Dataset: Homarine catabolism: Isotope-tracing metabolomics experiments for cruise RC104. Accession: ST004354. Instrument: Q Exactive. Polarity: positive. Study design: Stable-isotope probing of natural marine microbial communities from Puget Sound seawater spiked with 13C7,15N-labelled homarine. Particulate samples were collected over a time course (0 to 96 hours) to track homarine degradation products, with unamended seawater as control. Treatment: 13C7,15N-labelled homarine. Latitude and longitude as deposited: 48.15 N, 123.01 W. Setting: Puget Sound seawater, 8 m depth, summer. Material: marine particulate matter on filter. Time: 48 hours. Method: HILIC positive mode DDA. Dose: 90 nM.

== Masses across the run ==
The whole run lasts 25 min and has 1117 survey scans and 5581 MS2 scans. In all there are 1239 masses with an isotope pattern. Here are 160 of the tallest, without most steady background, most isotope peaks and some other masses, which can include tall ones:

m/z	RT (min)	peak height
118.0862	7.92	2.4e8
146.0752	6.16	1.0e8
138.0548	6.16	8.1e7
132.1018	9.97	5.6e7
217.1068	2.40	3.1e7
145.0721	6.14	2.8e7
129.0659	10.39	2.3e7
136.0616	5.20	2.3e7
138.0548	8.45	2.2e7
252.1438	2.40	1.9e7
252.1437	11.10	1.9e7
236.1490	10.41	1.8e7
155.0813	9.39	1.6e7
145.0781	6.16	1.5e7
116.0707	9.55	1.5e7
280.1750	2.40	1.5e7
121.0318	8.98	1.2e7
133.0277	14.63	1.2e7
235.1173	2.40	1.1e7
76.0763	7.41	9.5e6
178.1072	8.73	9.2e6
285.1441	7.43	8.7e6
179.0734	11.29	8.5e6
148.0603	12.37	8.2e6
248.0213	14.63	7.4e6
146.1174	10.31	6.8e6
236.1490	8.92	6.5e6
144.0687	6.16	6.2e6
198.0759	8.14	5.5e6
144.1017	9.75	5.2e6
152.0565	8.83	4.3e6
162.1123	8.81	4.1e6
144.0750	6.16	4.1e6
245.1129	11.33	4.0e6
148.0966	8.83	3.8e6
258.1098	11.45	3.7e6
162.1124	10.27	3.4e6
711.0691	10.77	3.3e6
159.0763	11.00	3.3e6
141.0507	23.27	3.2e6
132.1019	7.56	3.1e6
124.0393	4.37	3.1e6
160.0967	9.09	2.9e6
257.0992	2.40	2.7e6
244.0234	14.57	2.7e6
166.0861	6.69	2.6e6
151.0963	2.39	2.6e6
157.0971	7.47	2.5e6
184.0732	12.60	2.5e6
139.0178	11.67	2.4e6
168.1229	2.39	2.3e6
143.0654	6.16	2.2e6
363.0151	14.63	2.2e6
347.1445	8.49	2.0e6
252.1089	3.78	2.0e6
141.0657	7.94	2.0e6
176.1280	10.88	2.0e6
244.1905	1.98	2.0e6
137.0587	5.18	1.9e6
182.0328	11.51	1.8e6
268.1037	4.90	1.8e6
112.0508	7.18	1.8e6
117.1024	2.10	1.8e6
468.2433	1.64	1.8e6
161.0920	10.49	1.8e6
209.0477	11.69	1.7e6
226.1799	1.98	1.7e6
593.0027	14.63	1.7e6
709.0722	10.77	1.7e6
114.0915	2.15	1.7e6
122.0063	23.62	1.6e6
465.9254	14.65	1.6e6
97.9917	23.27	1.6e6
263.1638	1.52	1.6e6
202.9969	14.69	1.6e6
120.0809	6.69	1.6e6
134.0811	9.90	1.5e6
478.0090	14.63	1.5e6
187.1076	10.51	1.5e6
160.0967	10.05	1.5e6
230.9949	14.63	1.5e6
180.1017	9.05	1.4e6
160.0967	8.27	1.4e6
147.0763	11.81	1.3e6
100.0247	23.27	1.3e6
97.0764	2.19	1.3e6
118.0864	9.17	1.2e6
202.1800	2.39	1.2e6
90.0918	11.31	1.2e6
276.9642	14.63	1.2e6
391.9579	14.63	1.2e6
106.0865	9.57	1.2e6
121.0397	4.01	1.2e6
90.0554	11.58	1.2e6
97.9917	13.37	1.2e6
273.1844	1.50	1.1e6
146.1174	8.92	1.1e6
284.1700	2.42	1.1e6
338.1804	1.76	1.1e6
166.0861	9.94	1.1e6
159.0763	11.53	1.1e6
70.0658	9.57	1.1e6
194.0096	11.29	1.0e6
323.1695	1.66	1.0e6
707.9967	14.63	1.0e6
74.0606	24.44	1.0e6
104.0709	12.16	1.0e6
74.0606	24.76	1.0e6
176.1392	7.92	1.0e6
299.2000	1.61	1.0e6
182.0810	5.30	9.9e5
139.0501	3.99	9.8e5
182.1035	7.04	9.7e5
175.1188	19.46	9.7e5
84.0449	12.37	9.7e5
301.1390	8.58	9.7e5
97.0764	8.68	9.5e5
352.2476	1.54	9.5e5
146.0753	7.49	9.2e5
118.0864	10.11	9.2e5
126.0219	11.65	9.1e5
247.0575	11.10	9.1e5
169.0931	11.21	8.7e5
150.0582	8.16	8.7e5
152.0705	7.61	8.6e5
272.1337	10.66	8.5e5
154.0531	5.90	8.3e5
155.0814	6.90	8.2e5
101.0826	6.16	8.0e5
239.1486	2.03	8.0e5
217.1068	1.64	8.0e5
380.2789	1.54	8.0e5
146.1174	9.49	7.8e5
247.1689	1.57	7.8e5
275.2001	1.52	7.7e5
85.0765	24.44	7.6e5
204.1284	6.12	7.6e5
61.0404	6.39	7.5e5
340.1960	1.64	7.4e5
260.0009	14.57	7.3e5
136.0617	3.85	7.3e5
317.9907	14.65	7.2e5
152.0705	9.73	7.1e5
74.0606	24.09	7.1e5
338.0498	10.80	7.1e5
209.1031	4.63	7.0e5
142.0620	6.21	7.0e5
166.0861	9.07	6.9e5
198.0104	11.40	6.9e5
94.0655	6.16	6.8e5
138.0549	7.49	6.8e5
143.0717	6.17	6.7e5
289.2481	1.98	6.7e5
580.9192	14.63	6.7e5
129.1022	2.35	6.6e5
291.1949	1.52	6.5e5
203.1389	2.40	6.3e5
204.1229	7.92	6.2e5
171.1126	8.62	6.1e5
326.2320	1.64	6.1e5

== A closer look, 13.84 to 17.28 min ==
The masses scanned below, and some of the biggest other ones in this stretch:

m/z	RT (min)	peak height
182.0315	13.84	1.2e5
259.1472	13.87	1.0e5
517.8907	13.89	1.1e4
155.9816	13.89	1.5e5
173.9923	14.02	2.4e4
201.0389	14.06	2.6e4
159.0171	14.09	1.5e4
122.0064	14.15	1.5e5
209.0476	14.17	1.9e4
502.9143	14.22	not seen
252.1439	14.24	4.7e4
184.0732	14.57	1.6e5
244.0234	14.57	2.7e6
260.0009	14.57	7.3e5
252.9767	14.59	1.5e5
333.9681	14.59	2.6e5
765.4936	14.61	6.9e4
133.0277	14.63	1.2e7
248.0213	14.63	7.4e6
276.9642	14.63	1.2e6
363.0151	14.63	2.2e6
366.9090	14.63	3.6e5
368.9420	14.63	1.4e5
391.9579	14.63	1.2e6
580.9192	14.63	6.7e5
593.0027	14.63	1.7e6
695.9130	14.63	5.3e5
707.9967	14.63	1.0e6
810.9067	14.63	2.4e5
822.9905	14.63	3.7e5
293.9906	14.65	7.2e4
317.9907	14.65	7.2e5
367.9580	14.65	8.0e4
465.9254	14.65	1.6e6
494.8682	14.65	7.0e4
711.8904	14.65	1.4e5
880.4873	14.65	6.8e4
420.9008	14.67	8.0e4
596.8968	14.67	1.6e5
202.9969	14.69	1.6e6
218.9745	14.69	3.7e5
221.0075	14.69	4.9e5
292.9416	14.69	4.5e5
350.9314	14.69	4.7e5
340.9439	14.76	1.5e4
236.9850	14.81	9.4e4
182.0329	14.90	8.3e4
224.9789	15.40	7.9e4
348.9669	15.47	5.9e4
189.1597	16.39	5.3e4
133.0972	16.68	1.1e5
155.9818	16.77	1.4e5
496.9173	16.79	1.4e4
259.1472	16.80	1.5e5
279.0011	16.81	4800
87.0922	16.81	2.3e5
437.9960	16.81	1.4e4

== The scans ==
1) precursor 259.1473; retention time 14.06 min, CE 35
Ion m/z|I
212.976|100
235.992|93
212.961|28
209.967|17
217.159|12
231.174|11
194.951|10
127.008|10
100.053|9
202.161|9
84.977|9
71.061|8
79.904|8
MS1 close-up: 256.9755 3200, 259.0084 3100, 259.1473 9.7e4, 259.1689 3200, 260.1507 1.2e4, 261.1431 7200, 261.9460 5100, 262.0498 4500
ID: Likely inorganic or metal-containing ion. A better scan would help confirm this.

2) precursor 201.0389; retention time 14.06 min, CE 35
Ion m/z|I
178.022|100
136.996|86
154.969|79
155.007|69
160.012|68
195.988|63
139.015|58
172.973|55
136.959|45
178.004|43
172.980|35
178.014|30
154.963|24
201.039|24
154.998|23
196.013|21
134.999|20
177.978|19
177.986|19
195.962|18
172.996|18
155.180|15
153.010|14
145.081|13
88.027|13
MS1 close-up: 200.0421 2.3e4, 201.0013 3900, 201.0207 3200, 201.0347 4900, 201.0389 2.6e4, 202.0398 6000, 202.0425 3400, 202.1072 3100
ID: Losses from the precursor: C2H6O to 154.998. Formula: undetermined. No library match.

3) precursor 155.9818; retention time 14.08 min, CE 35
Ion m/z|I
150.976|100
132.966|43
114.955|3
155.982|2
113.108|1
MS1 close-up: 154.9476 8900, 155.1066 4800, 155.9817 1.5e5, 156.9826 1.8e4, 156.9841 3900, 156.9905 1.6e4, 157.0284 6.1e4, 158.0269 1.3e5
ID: Likely inorganic or metal-containing ion.

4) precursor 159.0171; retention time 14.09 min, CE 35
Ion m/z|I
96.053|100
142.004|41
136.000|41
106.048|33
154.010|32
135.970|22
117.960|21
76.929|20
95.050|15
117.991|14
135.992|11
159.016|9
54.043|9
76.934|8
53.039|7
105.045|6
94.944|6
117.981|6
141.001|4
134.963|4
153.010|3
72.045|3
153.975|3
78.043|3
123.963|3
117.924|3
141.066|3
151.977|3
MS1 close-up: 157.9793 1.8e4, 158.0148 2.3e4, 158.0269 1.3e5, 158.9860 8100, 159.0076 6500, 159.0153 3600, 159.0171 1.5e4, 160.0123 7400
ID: Formula: undetermined. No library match. The spectrum may be mixed.

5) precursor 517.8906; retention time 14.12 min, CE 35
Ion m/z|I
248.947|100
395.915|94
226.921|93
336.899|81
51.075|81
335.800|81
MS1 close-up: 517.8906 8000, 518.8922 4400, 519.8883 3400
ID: Likely inorganic or metal-containing ion.

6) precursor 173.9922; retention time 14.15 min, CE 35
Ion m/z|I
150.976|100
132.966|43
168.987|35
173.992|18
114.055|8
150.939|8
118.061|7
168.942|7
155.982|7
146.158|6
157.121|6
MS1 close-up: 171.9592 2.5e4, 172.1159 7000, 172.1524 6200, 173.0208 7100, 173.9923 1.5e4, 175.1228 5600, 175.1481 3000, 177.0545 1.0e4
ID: Likely inorganic or metal-containing ion.

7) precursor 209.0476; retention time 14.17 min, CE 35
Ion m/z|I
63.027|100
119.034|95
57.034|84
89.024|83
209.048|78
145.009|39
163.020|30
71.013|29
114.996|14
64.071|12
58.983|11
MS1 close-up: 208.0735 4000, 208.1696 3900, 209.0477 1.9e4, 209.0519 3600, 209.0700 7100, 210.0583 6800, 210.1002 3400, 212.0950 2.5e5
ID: Ion formula probably C7H13O5S+.
Fragment ions:
57.034 = C3H5O+
63.027 = C2H7S+
71.013 = C3H3O2+
89.024 = C3H5O3+
119.034 = C4H7O4+
209.048 = precursor
Structure candidates for C7H13O5S [M]+, most likely first:
C[S+](C)CC(C(=O)O)C(O)C(=O)O (in silico) (0.09)
C[S+](C)CC(O)C(O)C(=O)C(=O)O (in silico) (0.07)
something else (0.84)

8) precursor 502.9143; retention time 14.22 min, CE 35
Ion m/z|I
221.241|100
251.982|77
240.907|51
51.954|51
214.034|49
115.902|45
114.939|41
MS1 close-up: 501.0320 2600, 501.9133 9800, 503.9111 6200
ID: Likely inorganic or metal-containing ion.

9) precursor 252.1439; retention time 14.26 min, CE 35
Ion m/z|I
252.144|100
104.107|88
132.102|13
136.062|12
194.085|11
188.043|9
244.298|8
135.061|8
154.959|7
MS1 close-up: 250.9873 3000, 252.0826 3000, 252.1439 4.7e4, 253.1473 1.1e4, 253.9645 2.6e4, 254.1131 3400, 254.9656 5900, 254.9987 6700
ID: Tentative formulas, best first: C10H22NO6+, score 0.63. Assuming C10H22NO6+: peaks explained: 132.102 C6H14NO2+, 104.107 C5H14NO+. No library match.

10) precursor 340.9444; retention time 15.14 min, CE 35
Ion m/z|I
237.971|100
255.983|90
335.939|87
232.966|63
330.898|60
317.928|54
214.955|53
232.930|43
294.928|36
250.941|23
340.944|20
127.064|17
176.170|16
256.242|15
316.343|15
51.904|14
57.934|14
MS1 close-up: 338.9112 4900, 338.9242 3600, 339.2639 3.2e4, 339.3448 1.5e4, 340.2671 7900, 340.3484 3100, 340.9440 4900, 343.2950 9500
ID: Likely inorganic or metal-containing ion.

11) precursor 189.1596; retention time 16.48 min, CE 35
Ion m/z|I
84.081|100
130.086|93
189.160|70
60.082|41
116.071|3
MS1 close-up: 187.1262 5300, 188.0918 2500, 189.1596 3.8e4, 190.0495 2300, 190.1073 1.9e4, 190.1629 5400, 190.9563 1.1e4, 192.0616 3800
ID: Composition C9H21N2O2+; not identified further. Likely class: Carboxylic acids and derivatives.
Fragment ions:
60.082 = C3H10N+
84.081 = C5H10N+
130.086 = C6H12NO2+
189.160 = precursor

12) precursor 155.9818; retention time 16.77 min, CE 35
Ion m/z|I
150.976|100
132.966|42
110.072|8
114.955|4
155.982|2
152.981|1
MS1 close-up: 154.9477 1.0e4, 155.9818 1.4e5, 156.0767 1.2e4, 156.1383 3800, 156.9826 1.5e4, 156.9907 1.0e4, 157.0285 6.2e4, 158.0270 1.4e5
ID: Likely inorganic or metal-containing ion.

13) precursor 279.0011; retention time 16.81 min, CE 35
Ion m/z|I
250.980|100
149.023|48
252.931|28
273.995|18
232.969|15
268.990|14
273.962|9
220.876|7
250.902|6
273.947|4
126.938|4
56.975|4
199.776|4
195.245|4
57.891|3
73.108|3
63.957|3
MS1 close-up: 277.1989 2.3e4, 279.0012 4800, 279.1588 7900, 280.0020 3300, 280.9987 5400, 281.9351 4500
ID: Likely inorganic or metal-containing ion. The spectrum may be mixed.

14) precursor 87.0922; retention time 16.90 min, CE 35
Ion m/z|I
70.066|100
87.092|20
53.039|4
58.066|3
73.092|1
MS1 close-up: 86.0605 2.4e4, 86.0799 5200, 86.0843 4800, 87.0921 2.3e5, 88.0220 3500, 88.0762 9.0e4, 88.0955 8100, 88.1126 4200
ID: Likely formula C4H10N2 ([M+H]+, ion C4H11N2+).
Fragment ions:
70.066 = C4H8N+
87.092 = precursor
Structure candidates for C4H10N2 [M+H]+, most likely first:
2-methylprop-1-ene-1,1-diamine, CC(C)=C(N)N (0.11)
1-imino-2-methylpropan-2-amine, CC(C)(N)C=N (0.04)
but-3-ene-1,1-diamine, C=CCC(N)N (0.04)
2-(methylideneamino)propan-2-amine, C=NC(C)(C)N (0.04)
pyrrolidin-3-amine, NC1CCNC1 (0.03)
something else (0.74)

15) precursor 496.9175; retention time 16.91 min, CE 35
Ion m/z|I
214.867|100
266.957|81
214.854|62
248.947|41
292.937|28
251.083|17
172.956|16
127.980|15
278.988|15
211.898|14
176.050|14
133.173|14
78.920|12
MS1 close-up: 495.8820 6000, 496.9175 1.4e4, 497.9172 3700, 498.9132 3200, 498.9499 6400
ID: Likely inorganic or metal-containing ion.

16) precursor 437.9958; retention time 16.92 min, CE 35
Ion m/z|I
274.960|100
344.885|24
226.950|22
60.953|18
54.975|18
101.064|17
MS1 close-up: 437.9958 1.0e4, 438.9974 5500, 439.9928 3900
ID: Likely inorganic or metal-containing ion.

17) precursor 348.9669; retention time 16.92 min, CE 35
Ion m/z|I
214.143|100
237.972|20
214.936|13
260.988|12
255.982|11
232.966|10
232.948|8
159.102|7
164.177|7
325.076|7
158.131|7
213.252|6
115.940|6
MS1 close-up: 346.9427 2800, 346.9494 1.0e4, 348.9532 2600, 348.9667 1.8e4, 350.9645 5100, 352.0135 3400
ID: Likely inorganic or metal-containing ion. A better scan would help confirm this.

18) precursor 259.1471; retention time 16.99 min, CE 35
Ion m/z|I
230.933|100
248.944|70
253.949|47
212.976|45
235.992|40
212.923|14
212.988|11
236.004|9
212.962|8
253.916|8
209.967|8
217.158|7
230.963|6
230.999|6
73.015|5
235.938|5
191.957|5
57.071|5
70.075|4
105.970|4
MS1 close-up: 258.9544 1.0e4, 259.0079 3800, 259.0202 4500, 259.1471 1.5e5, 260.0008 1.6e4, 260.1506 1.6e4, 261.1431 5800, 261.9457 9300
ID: Likely inorganic or metal-containing ion.

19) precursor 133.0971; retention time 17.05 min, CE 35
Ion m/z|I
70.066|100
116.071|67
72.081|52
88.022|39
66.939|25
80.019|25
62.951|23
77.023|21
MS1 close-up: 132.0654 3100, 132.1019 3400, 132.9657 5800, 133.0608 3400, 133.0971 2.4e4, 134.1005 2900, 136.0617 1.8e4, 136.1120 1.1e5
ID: Composition C5H13N2O2+; not identified further.
Fragment ions:
70.066 = C4H8N+
72.081 = C4H10N+
116.071 = C5H10NO2+
Structure candidates, most likely first:
Ornithine, NCCCC(N)C(=O)O as [M+H]+ (0.16)
2-(1-aminoethylamino)propanoic acid, CC(N)NC(C)C(=O)O as [M+H]+ (0.10)
Proline, O=C(O)C1CCCN1 as [M+NH4]+ (0.07)
2-(2-aminoethylamino)propanoic acid, CC(NCCN)C(=O)O as [M+H]+ (0.04)
something else (0.63)

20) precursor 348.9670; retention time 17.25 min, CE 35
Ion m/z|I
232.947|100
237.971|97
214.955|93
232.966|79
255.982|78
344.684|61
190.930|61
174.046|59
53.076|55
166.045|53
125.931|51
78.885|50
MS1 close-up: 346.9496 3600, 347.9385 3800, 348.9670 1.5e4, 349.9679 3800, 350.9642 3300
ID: Likely inorganic or metal-containing ion.

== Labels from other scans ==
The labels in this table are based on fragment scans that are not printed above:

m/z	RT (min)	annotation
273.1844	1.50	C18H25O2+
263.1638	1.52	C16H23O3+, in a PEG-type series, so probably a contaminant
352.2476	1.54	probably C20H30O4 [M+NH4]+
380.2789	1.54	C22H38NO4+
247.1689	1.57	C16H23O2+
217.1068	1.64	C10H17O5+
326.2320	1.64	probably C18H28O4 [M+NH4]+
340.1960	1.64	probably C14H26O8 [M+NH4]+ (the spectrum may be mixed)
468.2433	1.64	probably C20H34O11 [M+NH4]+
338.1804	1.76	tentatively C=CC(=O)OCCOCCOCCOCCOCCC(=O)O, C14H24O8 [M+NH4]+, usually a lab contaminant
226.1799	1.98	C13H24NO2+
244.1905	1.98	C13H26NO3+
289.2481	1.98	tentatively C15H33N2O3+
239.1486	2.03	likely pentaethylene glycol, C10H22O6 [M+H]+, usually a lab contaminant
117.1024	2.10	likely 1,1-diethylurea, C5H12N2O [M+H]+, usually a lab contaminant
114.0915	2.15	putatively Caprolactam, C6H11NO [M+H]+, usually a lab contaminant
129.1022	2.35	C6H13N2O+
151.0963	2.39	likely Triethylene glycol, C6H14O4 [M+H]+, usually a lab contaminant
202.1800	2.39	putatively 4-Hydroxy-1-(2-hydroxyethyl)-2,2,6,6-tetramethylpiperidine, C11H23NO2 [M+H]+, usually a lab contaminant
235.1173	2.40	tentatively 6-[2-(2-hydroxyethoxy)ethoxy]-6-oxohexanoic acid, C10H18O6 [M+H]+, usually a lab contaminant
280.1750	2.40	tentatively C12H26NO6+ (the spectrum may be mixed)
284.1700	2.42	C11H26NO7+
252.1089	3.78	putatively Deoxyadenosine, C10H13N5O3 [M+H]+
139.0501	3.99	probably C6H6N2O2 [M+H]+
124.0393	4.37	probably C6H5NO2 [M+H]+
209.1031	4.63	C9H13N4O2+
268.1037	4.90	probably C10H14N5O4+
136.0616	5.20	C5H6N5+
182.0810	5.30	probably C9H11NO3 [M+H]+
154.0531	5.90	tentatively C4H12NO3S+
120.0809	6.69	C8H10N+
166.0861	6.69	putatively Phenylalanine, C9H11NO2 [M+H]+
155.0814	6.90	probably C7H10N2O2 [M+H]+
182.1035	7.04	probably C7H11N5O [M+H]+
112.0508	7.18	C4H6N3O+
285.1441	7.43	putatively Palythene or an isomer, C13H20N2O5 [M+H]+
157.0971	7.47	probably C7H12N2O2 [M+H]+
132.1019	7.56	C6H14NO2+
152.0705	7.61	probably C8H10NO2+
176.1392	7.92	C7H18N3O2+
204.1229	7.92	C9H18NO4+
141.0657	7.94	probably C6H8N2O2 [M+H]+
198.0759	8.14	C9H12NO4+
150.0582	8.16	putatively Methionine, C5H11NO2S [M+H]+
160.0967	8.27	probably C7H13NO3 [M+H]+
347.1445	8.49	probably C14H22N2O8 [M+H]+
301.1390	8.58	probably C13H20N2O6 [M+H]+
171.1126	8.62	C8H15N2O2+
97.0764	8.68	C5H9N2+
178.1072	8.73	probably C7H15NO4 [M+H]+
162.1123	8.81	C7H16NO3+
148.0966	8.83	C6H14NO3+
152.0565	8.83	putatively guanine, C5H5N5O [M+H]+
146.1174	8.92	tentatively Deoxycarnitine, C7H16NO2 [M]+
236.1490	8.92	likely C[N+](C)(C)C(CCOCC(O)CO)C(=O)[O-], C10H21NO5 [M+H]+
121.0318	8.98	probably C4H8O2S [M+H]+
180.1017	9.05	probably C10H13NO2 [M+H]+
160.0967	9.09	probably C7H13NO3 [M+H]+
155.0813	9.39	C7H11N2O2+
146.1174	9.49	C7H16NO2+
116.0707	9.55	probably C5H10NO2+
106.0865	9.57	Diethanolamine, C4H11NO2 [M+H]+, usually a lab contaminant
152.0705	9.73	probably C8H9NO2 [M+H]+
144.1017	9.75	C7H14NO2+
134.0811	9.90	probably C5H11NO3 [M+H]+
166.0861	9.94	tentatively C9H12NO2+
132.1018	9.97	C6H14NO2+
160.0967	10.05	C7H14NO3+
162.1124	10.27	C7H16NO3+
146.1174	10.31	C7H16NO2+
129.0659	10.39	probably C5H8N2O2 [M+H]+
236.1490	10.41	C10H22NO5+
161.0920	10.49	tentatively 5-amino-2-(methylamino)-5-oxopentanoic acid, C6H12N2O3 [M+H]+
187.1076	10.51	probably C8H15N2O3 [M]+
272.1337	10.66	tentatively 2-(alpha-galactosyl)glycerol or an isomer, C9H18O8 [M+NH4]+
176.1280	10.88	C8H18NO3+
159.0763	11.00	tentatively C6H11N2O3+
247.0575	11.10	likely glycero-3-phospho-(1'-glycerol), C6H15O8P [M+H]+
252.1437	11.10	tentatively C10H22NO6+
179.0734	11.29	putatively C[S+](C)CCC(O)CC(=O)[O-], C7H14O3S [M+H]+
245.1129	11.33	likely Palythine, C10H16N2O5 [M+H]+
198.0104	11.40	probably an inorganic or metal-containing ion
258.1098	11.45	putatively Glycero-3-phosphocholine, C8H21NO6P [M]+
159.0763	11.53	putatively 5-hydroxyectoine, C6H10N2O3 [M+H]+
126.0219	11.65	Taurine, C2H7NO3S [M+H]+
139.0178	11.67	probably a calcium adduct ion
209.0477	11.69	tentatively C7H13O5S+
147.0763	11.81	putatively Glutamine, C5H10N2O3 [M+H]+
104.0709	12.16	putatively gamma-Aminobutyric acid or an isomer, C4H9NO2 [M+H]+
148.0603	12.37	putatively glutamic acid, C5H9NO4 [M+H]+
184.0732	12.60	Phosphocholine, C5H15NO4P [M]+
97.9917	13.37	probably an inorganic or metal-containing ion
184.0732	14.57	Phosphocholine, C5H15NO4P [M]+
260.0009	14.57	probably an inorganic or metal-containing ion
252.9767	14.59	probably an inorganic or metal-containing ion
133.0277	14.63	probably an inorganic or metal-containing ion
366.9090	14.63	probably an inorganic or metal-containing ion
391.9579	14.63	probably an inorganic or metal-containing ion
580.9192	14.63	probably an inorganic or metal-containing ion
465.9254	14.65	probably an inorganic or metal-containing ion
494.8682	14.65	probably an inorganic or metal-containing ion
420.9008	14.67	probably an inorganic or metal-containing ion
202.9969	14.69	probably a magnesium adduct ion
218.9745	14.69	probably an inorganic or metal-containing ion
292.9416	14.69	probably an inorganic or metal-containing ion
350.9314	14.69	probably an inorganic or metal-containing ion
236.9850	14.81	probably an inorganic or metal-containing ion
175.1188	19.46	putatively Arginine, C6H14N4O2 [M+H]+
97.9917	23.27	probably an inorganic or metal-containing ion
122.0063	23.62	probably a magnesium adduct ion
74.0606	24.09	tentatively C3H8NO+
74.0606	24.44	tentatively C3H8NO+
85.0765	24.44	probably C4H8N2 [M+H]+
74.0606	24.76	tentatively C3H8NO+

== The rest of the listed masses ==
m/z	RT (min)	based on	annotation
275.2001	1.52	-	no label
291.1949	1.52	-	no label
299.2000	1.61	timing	probably [M+H-2H2O]+ of the molecule that gives 352.2476 (C20H30O4)
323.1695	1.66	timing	probably [M+H]+ of the molecule that gives 340.1960 (C14H26O8)
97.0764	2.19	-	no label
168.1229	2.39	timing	probably [M+NH4]+ of the molecule that gives 151.0963 (likely Triethylene glycol), usually a lab contaminant
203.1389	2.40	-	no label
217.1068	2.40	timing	probably [M+H-H2O]+ of the molecule that gives 235.1173 (C10H18O6), usually a lab contaminant
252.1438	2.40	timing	probably [M+NH4]+ of the molecule that gives 235.1173 (C10H18O6), usually a lab contaminant
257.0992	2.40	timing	probably [M+Na]+ of the molecule that gives 235.1173 (C10H18O6), usually a lab contaminant
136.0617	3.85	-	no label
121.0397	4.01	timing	probably [M+H-H2O]+ of the molecule that gives 139.0501 (C6H6N2O2)
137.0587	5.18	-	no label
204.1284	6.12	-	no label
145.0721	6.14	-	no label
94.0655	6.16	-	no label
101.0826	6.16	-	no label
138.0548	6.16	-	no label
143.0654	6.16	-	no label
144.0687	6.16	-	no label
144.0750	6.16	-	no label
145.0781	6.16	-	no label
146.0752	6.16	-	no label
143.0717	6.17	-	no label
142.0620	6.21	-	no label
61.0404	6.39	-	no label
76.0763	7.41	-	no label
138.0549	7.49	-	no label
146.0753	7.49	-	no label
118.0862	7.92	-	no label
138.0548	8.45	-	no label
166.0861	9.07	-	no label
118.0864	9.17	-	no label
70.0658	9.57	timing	probably [M+H-2H2O]+ of the molecule that gives 106.0865 (Diethanolamine), usually a lab contaminant
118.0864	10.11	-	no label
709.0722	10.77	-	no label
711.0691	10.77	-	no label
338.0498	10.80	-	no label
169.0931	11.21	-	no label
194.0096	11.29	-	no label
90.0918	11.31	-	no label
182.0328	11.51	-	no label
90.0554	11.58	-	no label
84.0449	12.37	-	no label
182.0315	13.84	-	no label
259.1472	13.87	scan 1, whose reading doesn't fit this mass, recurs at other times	no label (perhaps background, or a peak's tail)
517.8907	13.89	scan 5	probably an inorganic or metal-containing ion
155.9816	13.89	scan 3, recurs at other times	probably an inorganic or metal-containing ion (perhaps background, or a peak's tail)
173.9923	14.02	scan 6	probably an inorganic or metal-containing ion
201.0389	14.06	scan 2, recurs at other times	no label (perhaps background, or a peak's tail)
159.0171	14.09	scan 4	no label
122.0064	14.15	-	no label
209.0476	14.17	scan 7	tentatively C7H13O5S+
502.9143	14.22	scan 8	probably an inorganic or metal-containing ion (not in the survey scan, so doubtful)
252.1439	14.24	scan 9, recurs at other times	no label (perhaps background, or a peak's tail)
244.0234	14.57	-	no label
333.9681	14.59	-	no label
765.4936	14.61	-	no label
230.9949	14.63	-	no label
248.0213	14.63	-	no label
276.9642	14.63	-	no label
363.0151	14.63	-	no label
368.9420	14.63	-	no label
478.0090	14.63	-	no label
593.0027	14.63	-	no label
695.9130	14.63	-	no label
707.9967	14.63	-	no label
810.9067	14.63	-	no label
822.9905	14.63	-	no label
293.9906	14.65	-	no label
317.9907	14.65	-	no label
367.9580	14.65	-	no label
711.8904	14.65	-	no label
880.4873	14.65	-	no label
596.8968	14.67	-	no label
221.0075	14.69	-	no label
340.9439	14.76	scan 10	probably an inorganic or metal-containing ion
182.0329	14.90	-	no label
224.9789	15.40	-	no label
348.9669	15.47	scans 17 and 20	probably an inorganic or metal-containing ion
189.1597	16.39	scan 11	C9H21N2O2+
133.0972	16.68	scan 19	C5H13N2O2+
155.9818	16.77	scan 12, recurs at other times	probably an inorganic or metal-containing ion (perhaps background, or a peak's tail)
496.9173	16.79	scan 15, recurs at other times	probably an inorganic or metal-containing ion (perhaps background, or a peak's tail)
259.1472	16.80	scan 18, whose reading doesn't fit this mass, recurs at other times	no label (perhaps background, or a peak's tail)
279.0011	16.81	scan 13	probably an inorganic or metal-containing ion
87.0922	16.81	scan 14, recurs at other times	probably C4H10N2 [M+H]+ (perhaps background, or a peak's tail)
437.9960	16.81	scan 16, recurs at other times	probably an inorganic or metal-containing ion (perhaps background, or a peak's tail)
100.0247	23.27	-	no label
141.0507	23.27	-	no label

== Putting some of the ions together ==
- At 1.54 min, 2 masses probably come from one molecule, C20H30O4: 352.2476 [M+NH4]+ and 299.2000 [M+H-2H2O]+.
- At 1.64 min, 2 masses probably come from one molecule, C14H26O8: 340.1960 [M+NH4]+ and 323.1695 [M+H]+.
- At 2.39 min, 2 masses probably come from one molecule, likely Triethylene glycol (C6H14O4), usually a lab contaminant: 151.0963 [M+H]+ and 168.1229 [M+NH4]+.
- At 2.40 min, 4 masses probably come from one molecule, tentatively 6-[2-(2-hydroxyethoxy)ethoxy]-6-oxohexanoic acid (C10H18O6), usually a lab contaminant: 235.1173 [M+H]+, 257.0992 [M+Na]+, 252.1438 [M+NH4]+ and 217.1068 [M+H-H2O]+.
- At 3.99 min, 2 masses probably come from one molecule, C6H6N2O2: 139.0501 [M+H]+ and 121.0397 [M+H-H2O]+.
- At 9.57 min, 2 masses probably come from one molecule, Diethanolamine (C4H11NO2), usually a lab contaminant: 106.0865 [M+H]+ and 70.0658 [M+H-2H2O]+.